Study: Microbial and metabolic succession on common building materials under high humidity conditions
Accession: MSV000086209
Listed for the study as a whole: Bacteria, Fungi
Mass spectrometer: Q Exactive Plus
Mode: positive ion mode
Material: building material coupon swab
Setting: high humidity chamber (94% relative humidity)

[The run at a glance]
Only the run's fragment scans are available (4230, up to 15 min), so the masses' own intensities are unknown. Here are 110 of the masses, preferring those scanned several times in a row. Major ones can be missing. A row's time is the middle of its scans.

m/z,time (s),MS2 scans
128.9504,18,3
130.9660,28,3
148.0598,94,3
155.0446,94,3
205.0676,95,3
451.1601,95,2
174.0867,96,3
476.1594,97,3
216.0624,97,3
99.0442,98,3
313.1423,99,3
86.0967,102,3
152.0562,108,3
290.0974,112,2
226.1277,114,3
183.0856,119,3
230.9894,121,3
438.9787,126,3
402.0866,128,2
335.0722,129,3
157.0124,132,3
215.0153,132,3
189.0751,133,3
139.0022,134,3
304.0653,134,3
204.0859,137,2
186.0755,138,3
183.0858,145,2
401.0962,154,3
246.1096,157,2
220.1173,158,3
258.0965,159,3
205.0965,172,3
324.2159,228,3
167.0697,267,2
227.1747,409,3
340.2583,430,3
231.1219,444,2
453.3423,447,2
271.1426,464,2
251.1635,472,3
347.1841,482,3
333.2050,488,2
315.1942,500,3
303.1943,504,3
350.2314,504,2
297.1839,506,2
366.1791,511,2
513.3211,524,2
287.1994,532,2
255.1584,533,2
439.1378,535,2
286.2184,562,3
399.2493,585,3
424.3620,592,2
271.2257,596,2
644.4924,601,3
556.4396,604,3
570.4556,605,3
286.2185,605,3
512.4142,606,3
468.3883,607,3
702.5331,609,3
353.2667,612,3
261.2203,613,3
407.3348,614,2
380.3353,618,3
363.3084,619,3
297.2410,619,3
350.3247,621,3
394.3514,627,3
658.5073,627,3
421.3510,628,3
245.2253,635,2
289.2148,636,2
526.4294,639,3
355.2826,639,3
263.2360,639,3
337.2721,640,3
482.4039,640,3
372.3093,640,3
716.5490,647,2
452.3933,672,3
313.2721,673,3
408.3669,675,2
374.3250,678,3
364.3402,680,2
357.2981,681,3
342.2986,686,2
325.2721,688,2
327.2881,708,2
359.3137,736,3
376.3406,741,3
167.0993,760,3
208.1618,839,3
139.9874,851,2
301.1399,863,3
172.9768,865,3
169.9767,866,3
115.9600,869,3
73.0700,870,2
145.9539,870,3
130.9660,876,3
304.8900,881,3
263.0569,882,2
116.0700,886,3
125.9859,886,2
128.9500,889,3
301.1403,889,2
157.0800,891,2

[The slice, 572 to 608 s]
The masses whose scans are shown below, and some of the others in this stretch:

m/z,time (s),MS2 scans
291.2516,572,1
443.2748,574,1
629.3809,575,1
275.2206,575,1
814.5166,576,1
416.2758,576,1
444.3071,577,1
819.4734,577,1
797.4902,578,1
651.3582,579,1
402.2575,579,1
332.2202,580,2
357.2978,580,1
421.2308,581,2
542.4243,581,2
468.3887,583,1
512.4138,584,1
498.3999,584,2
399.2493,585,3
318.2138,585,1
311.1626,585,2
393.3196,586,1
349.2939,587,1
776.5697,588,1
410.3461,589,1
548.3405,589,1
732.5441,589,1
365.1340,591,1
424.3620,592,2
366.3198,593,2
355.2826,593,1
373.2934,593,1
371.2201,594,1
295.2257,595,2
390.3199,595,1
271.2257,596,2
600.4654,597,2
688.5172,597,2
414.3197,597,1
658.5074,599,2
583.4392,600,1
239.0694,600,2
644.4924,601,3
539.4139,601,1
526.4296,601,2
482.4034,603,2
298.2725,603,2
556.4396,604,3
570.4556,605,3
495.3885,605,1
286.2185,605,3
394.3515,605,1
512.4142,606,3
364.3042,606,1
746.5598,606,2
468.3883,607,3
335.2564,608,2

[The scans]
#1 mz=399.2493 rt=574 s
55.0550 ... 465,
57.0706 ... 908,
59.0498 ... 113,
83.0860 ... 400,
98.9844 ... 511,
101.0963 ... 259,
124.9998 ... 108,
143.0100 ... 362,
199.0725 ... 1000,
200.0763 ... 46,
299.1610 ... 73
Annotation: Tri(butoxyethyl)phosphate, C18H39O7P, [M+H]+, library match (level 2). SMILES O(CCCC)CCOP(=O)(OCCOCCCC)OCCOCCCC. (Organic acids and derivatives / Organic phosphoric acids and derivatives).
Peaks: 55.0550 = C4H7+; 57.0706 = C4H9+; 59.0498 = C3H7O+; 83.0860 = C6H11+; 98.9844 = H4O4P+; 101.0963 = C6H13O+; 124.9998 = C2H6O4P+; 143.0100 = C2H8O5P+; 199.0725 = C6H16O5P+; 299.1610 = C12H28O6P+

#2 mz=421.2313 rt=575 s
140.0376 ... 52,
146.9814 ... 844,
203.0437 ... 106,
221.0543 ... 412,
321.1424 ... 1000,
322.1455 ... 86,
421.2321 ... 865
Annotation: Elutes with scan 1, and together they fit one molecule, C18H39O7P, as [M+H]+ there and [M+Na]+ here. The ion is then C18H39NaO7P+.
Peaks: 146.9814 = C2H5NaO4P+; 203.0437 = C6H13NaO4P+; 221.0543 = C6H15NaO5P+; 321.1424 = C12H27NaO6P+; 421.2321 = C18H39NaO7P+ (precursor)

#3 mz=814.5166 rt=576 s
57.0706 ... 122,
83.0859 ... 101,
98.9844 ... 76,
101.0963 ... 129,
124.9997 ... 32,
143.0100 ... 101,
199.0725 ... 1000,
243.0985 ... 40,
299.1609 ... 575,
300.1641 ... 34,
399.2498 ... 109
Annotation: Tentatively Tri(butoxyethyl)phosphate, CCCCOCCOP(=O)(OCCOCCCC)OCCOCCCC (C18H39O7P, [2M+NH4]+). This ion alone may not settle the call. (p = 0.57).
Peaks: 57.0706 = C4H9+; 83.0859 = C6H11+; 98.9844 = H4O4P+; 101.0963 = C6H13O+; 143.0100 = C2H8O5P+; 199.0725 = C6H16O5P+; 299.1609 = C12H28O6P+; 399.2498 = C18H40O7P+

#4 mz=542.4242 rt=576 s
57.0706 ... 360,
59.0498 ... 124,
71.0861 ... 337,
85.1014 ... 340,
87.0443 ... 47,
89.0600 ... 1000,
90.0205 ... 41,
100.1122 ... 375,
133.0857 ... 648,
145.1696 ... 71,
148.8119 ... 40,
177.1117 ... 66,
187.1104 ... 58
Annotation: Ion formula C27H60NO9+; adduct and structure open. (p = 1.00). Likely class: Organooxygen compounds.
Peaks: 57.0706 = C4H9+; 59.0498 = C3H7O+; 71.0861 = C5H11+; 85.1014 = C6H13+; 87.0443 = C4H7O2+; 89.0600 = C4H9O2+; 133.0857 = C6H13O3+; 177.1117 = C8H17O4+

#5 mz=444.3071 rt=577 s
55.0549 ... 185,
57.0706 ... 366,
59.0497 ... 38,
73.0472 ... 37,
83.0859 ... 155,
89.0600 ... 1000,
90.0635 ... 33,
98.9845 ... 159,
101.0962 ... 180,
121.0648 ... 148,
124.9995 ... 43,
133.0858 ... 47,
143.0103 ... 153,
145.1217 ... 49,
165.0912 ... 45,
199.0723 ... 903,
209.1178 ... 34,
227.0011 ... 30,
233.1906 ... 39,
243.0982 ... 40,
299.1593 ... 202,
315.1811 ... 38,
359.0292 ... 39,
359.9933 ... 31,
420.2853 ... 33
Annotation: Best ion formula, uncertain: C20H47NO7P+. (p = 0.51).
Peaks: 55.0549 = C4H7+; 57.0706 = C4H9+; 83.0859 = C6H11+; 89.0600 = C4H9O2+; 98.9845 = H4O4P+; 101.0962 = C6H13O+; 121.0648 = C8H9O+; 124.9995 = C2H6O4P+; 133.0858 = C6H13O3+; 143.0103 = C2H8O5P+; 145.1217 = C8H17O2+; 165.0912 = C10H13O2+; 199.0723 = C6H16O5P+; 243.0982 = C8H20O6P+

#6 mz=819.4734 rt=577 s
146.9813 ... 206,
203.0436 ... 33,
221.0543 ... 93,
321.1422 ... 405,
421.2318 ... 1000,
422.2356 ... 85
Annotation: Appears at about the same time as scan 3, and the two masses fit one molecule, C18H39O7P, as [2M+NH4]+ there and [2M+Na]+ here. The ion is then C36H78NaO14P2+.
Peaks: 221.0543 = C6H15NaO5P+; 321.1422 = C12H27NaO6P+; 421.2318 = C18H39NaO7P+

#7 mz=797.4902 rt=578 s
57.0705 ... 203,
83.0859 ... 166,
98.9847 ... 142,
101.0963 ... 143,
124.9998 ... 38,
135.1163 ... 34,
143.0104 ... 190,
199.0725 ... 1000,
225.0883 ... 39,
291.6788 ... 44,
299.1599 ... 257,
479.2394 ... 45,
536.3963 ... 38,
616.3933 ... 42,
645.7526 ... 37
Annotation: Appears at about the same time as scan 3, and together they fit one molecule, C18H39O7P, as [2M+NH4]+ there and [2M+H]+ here. The ion is then C36H79O14P2+.
Peaks: 57.0705 = C4H9+; 83.0859 = C6H11+; 98.9847 = H4O4P+; 101.0963 = C6H13O+; 143.0104 = C2H8O5P+; 199.0725 = C6H16O5P+

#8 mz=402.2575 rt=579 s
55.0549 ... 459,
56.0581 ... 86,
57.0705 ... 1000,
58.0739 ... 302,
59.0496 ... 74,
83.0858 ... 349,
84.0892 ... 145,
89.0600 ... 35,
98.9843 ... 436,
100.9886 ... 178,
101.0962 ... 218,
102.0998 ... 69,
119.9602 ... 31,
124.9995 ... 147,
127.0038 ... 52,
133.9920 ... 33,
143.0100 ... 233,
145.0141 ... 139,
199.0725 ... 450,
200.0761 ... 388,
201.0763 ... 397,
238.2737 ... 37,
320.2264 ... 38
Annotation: Small ions: 101.0962 C6H13O+, 83.0858 C6H11+, 59.0496 C3H7O+, 55.0549 C4H7+.

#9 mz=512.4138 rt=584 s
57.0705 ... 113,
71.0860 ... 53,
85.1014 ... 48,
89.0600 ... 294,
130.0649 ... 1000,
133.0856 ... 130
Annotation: Ion formula C26H58NO8+; adduct and structure open. (p = 0.95). Likely class: Organooxygen compounds. A better scan would help confirm this.
Peaks: 57.0705 = C4H9+; 71.0860 = C5H11+; 85.1014 = C6H13+; 89.0600 = C4H9O2+; 133.0856 = C6H13O3+

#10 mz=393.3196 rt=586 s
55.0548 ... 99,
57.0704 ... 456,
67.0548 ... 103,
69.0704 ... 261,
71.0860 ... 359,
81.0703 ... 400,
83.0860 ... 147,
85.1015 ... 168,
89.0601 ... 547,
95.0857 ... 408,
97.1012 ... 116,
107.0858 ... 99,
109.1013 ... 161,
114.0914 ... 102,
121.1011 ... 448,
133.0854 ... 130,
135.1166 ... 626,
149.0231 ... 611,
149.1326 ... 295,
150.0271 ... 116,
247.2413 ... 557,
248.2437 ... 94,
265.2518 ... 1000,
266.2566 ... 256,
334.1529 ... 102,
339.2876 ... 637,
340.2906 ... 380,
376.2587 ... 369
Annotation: Ion formula C21H45O6+; adduct and structure open. This ion alone may not settle the call. (p = 0.90).
Peaks: 55.0548 = C4H7+; 57.0704 = C4H9+; 67.0548 = C5H7+; 69.0704 = C5H9+; 71.0860 = C5H11+; 81.0703 = C6H9+; 83.0860 = C6H11+; 85.1015 = C6H13+; 95.0857 = C7H11+; 97.1012 = C7H13+; 107.0858 = C8H11+; 109.1013 = C8H13+; 121.1011 = C9H13+; 135.1166 = C10H15+; 149.1326 = C11H17+; 247.2413 = C18H31+; 265.2518 = C18H33O+; 339.2876 = C21H39O3+ (3 H2O lost)

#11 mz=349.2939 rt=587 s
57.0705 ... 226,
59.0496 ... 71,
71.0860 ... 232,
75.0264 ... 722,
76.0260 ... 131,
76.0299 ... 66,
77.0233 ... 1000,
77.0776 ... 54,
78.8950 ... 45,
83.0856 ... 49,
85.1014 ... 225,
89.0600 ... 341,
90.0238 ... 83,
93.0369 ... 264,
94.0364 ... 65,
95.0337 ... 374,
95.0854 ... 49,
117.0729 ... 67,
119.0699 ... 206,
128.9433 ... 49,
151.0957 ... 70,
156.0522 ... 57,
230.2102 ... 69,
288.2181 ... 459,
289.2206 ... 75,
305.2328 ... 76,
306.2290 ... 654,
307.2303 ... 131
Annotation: Ion formula C19H41O5+; adduct and structure open. This ion alone may not settle the call. (p = 0.92).
Peaks: 57.0705 = C4H9+; 59.0496 = C3H7O+; 71.0860 = C5H11+; 77.0233 = C2H5O3+; 83.0856 = C6H11+; 85.1014 = C6H13+; 95.0337 = C2H7O4+; 95.0854 = C7H11+; 119.0699 = C5H11O3+; 151.0957 = C6H15O4+; 305.2328 = C16H33O5+ (C3H8 lost)

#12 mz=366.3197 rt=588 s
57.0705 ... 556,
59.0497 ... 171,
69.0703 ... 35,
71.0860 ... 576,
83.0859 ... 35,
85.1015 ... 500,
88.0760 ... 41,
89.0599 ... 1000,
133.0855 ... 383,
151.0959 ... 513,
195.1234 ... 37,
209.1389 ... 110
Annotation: [M+NH4]+ of C19H40O5; a weak lead is 2-[2-[2-(2-undecoxyethoxy)ethoxy]ethoxy]ethanol, CCCCCCCCCCCOCCOCCOCCOCCO or something close to it. (p = 0.52). Likely class: Organooxygen compounds.
Peaks: 57.0705 = C4H9+; 59.0497 = C3H7O+; 71.0860 = C5H11+; 85.1015 = C6H13+; 151.0959 = C6H15O4+; 209.1389 = C9H21O5+
Ranked candidates for C19H40O5 [M+NH4]+: 2-[2-[2-(2-undecoxyethoxy)ethoxy]ethoxy]ethanol, CCCCCCCCCCCOCCOCCOCCOCCO (0.40); 2-[2-[2-[2-(3-methyldecoxy)ethoxy]ethoxy]ethoxy]ethanol, CCCCCCCC(C)CCOCCOCCOCCOCCO (0.03); none of these (0.57)

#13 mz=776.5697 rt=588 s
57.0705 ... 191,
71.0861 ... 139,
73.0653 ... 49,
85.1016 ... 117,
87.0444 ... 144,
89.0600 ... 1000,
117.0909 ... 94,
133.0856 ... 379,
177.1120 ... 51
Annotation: Likely formula C38H78O14 ([M+NH4]+, ion C38H82NO14+). (p = 0.93). Likely class: Organooxygen compounds.
Peaks: 57.0705 = C4H9+; 71.0861 = C5H11+; 73.0653 = C4H9O+; 85.1016 = C6H13+; 87.0444 = C4H7O2+; 89.0600 = C4H9O2+; 117.0909 = C6H13O2+; 133.0856 = C6H13O3+; 177.1120 = C8H17O4+
Ranked candidates for C38H78O14 [M+NH4]+: CCCCCCCCCCCCOCCOCCOCCOCCOCCOCCOCCOCCOCCOCCOCCOCCOCCO (0.47); none of these (0.53)

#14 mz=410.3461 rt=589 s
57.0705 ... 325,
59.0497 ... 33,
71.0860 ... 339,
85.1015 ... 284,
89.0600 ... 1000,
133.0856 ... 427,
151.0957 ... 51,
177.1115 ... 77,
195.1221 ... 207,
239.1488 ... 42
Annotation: [M+NH4]+ of C21H44O6; a weak lead is 2-[2-[2-[2-(2-undecoxyethoxy)ethoxy]ethoxy]ethoxy]ethanol, CCCCCCCCCCCOCCOCCOCCOCCOCCO or something close to it. (p = 0.56). Likely class: Organooxygen compounds.
Peaks: 57.0705 = C4H9+; 71.0860 = C5H11+; 85.1015 = C6H13+; 151.0957 = C6H15O4+; 195.1221 = C8H19O5+; 239.1488 = C10H23O6+

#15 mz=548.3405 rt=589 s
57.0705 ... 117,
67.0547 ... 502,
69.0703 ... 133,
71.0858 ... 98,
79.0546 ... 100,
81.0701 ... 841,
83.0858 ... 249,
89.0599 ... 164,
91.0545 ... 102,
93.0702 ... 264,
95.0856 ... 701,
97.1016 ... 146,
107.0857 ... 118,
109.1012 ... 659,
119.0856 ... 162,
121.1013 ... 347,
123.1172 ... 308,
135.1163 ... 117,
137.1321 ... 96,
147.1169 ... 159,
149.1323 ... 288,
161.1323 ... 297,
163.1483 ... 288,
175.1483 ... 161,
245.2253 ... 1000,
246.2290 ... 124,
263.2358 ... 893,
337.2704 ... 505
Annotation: Likely formula C27H46O10 ([M+NH4]+, ion C27H50NO10+). (p = 0.90). Likely class: Fatty Acyls.
Peaks: 57.0705 = C4H9+; 67.0547 = C5H7+; 69.0703 = C5H9+; 71.0858 = C5H11+; 79.0546 = C6H7+; 81.0701 = C6H9+; 83.0858 = C6H11+; 89.0599 = C4H9O2+; 91.0545 = C7H7+; 93.0702 = C7H9+; 95.0856 = C7H11+; 97.1016 = C7H13+; 107.0857 = C8H11+; 109.1012 = C8H13+; 119.0856 = C9H11+; 121.1013 = C9H13+; 123.1172 = C9H15+; 135.1163 = C10H15+; 137.1321 = C10H17+; 147.1169 = C11H15+; 149.1323 = C11H17+; 161.1323 = C12H17+; 163.1483 = C12H19+; 175.1483 = C13H19+; 245.2253 = C18H29+; 263.2358 = C18H31O+

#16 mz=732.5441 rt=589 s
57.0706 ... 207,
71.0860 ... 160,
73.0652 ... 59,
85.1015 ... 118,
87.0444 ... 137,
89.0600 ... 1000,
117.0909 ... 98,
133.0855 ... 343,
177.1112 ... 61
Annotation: Likely formula C36H74O13 ([M+NH4]+, ion C36H78NO13+). (p = 0.91). Likely class: Organooxygen compounds.
Peaks: 57.0706 = C4H9+; 71.0860 = C5H11+; 73.0652 = C4H9O+; 85.1015 = C6H13+; 87.0444 = C4H7O2+; 89.0600 = C4H9O2+; 117.0909 = C6H13O2+; 133.0855 = C6H13O3+; 177.1112 = C8H17O4+
Ranked candidates for C36H74O13 [M+NH4]+: CCCCCCCCCCCCOCCOCCOCCOCCOCCOCCOCCOCCOCCOCCOCCOCCO (0.46); none of these (0.54)

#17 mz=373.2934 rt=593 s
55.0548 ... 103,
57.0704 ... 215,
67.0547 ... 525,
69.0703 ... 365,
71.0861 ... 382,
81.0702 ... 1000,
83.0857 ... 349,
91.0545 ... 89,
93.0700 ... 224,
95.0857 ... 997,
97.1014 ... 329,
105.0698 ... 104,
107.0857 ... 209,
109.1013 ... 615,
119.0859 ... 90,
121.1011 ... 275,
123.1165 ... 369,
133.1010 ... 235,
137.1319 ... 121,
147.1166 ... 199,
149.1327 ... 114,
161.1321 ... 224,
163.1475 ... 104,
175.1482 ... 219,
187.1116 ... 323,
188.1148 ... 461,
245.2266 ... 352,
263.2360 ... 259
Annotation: A weak lead: MG 18:1;O, C21H40O5, [M+H]+. (p = 0.55).
Peaks: 55.0548 = C4H7+; 57.0704 = C4H9+; 67.0547 = C5H7+; 69.0703 = C5H9+; 71.0861 = C5H11+; 81.0702 = C6H9+; 83.0857 = C6H11+; 91.0545 = C7H7+; 93.0700 = C7H9+; 95.0857 = C7H11+; 97.1014 = C7H13+; 105.0698 = C8H9+; 107.0857 = C8H11+; 109.1013 = C8H13+; 119.0859 = C9H11+; 121.1011 = C9H13+; 123.1165 = C9H15+; 133.1010 = C10H13+; 137.1319 = C10H17+; 147.1166 = C11H15+; 149.1327 = C11H17+; 161.1321 = C12H17+; 163.1475 = C12H19+; 175.1482 = C13H19+; 187.1116 = C13H15O+; 245.2266 = C18H29+; 263.2360 = C18H31O+

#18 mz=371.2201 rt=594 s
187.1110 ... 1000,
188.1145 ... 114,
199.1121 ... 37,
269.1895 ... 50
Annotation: Ion formula C23H31O4+; adduct and structure open. (p = 0.99). Likely class: Prenol lipids.
Peaks: 187.1110 = C13H15O+; 269.1895 = C19H25O+

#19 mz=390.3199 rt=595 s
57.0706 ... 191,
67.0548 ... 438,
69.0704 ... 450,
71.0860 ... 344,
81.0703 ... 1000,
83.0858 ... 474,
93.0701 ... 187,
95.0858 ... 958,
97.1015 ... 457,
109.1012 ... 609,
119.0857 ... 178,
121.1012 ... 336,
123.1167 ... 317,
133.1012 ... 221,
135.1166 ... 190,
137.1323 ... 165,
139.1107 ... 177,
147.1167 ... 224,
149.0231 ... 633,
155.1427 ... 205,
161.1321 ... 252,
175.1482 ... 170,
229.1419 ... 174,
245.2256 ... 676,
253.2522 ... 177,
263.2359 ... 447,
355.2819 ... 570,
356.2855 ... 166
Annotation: Comes out with scan 17, and together they fit one molecule, C21H40O5, as [M+H]+ there and [M+NH4]+ here. That would make the ion C21H44NO5+.
Peaks: 71.0860 = C5H11+; 81.0703 = C6H9+; 83.0858 = C6H11+; 93.0701 = C7H9+; 95.0858 = C7H11+; 97.1015 = C7H13+; 109.1012 = C8H13+; 119.0857 = C9H11+; 121.1012 = C9H13+; 123.1167 = C9H15+; 133.1012 = C10H13+; 135.1166 = C10H15+; 137.1323 = C10H17+; 139.1107 = C9H15O+; 147.1167 = C11H15+; 155.1427 = C10H19O+; 161.1321 = C12H17+; 175.1482 = C13H19+; 245.2256 = C18H29+; 263.2359 = C18H31O+

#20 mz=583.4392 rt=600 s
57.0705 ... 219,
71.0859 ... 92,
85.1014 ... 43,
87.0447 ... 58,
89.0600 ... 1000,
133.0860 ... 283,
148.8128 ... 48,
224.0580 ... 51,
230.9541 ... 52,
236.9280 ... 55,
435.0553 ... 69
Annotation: [M+H]+ of C30H62O10; probably Polidocanol, CCCCCCCCCCCCOCCOCCOCCOCCOCCOCCOCCOCCOCCO or a near isomer. (p = 0.84). Likely class: Organooxygen compounds.
Peaks: 57.0705 = C4H9+; 71.0859 = C5H11+; 85.1014 = C6H13+; 87.0447 = C4H7O2+; 89.0600 = C4H9O2+; 133.0860 = C6H13O3+

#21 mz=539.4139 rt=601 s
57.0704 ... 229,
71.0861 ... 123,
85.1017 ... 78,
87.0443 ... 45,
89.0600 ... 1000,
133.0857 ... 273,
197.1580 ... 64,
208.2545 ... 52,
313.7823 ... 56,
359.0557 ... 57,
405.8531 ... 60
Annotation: [M+H]+ of C28H58O9; probably Octaethylene glycol monododecyl ether, CCCCCCCCCCCCOCCOCCOCCOCCOCCOCCOCCOCCO or a near isomer. (p = 0.70). Likely class: Organooxygen compounds.
Peaks: 57.0704 = C4H9+; 71.0861 = C5H11+; 85.1017 = C6H13+; 87.0443 = C4H7O2+; 89.0600 = C4H9O2+; 133.0857 = C6H13O3+

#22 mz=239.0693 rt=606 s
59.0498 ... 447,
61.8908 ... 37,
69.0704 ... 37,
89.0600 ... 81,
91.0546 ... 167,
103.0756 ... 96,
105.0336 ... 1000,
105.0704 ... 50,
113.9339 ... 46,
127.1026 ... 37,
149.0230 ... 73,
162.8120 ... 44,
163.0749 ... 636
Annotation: Ion formula C15H11O3+; adduct and structure open. (p = 0.98).
Peaks: 91.0546 = C7H7+; 105.0336 = C7H5O+; 149.0230 = C8H5O3+ (C7H6 lost)

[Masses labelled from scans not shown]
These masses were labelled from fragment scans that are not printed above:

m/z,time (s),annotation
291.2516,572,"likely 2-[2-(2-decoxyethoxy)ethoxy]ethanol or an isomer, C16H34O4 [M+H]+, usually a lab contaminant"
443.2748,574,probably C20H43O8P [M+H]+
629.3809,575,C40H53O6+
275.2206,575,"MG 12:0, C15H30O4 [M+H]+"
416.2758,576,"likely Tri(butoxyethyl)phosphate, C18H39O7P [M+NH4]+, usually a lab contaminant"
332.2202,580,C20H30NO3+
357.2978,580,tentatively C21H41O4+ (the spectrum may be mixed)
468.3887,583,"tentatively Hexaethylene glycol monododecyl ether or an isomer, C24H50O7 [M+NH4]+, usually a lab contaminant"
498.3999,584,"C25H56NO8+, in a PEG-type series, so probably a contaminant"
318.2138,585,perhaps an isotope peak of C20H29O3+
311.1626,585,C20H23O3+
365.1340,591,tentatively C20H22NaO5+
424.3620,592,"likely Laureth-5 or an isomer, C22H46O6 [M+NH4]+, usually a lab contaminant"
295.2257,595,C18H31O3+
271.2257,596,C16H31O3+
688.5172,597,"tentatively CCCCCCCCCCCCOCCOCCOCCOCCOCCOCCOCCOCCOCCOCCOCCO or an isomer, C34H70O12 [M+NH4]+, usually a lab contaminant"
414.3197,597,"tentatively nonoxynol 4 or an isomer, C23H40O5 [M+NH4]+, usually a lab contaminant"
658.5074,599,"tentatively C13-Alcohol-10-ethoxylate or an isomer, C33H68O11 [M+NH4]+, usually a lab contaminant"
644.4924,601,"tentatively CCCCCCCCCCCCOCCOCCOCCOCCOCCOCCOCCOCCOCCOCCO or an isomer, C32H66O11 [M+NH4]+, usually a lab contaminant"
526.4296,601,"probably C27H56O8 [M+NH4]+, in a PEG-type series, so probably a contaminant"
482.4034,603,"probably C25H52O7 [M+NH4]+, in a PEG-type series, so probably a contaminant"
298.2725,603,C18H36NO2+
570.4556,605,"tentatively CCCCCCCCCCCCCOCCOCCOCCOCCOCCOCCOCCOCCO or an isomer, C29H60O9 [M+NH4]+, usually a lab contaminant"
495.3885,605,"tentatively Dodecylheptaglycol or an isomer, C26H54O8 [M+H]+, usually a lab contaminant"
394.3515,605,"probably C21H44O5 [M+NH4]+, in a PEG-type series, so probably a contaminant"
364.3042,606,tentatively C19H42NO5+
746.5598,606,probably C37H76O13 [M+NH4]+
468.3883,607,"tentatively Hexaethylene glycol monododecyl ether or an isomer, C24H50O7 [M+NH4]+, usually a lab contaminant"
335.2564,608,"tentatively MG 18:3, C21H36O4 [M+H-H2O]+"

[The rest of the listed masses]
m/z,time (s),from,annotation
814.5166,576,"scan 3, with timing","probably [2M+NH4]+ of the molecule that gives 416.2758 (likely Tri(butoxyethyl)phosphate), usually a lab contaminant"
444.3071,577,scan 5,tentatively C20H47NO7P+
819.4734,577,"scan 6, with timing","probably [2M+Na]+ of the molecule that gives 416.2758 (likely Tri(butoxyethyl)phosphate), usually a lab contaminant"
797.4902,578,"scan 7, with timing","probably [2M+H]+ of the molecule that gives 416.2758 (likely Tri(butoxyethyl)phosphate), usually a lab contaminant"
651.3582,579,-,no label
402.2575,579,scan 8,no label
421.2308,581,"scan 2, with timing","probably [M+Na]+ of the molecule that gives 399.2493 (putatively Tri(butoxyethyl)phosphate), usually a lab contaminant"
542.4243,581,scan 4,"C27H60NO9+, in a PEG-type series, so probably a contaminant"
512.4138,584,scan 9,"probably C26H58NO8+, in a PEG-type series, so probably a contaminant"
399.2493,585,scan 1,"putatively Tri(butoxyethyl)phosphate, C18H39O7P [M+H]+, usually a lab contaminant"
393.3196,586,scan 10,probably C21H45O6+
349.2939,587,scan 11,probably C19H41O5+
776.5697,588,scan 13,"probably C38H78O14 [M+NH4]+, in a PEG-type series, so probably a contaminant"
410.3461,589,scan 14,"tentatively 2-[2-[2-[2-(2-undecoxyethoxy)ethoxy]ethoxy]ethoxy]ethanol or an isomer, C21H44O6 [M+NH4]+, usually a lab contaminant"
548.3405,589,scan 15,probably C27H46O10 [M+NH4]+
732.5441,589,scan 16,"probably C36H74O13 [M+NH4]+, in a PEG-type series, so probably a contaminant"
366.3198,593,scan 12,"tentatively 2-[2-[2-(2-undecoxyethoxy)ethoxy]ethoxy]ethanol or an isomer, C19H40O5 [M+NH4]+, usually a lab contaminant"
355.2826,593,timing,probably [M+H-H2O]+ of the molecule that gives 373.2934 (tentatively MG 18:1;O)
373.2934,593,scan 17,"tentatively MG 18:1;O, C21H40O5 [M+H]+"
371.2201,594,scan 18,C23H31O4+
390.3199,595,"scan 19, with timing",probably [M+NH4]+ of the molecule that gives 373.2934 (tentatively MG 18:1;O)
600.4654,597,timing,"probably [M+NH4]+ of the molecule that gives 583.4392 (likely Polidocanol or an isomer), usually a lab contaminant"
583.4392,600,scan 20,"likely Polidocanol or an isomer, C30H62O10 [M+H]+, usually a lab contaminant"
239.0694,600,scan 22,C15H11O3+
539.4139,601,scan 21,"likely Octaethylene glycol monododecyl ether or an isomer, C28H58O9 [M+H]+, usually a lab contaminant"
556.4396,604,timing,"probably [M+NH4]+ of the molecule that gives 539.4139 (likely Octaethylene glycol monododecyl ether or an isomer), usually a lab contaminant"
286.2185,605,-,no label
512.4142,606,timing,"probably [M+NH4]+ of the molecule that gives 495.3885 (tentatively Dodecylheptaglycol or an isomer), usually a lab contaminant"

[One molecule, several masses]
- At 576 s, 4 masses probably come from one molecule, likely Tri(butoxyethyl)phosphate (C18H39O7P), usually a lab contaminant: 416.2758 [M+NH4]+, 797.4902 [2M+H]+, 819.4734 [2M+Na]+ and 814.5166 [2M+NH4]+.
- At 585 s, 2 masses probably come from one molecule, putatively Tri(butoxyethyl)phosphate (C18H39O7P), usually a lab contaminant: 399.2493 [M+H]+ and 421.2308 [M+Na]+.
- At 593 s, 3 masses probably come from one molecule, tentatively MG 18:1;O (C21H40O5): 373.2934 [M+H]+, 390.3199 [M+NH4]+ and 355.2826 [M+H-H2O]+.
- At 600 s, 2 masses probably come from one molecule, likely Polidocanol or an isomer (C30H62O10), usually a lab contaminant: 583.4392 [M+H]+ and 600.4654 [M+NH4]+.
- At 601 s, 2 masses probably come from one molecule, likely Octaethylene glycol monododecyl ether or an isomer (C28H58O9), usually a lab contaminant: 539.4139 [M+H]+ and 556.4396 [M+NH4]+.
- At 605 s, 2 masses probably come from one molecule, tentatively Dodecylheptaglycol or an isomer (C26H54O8), usually a lab contaminant: 495.3885 [M+H]+ and 512.4142 [M+NH4]+.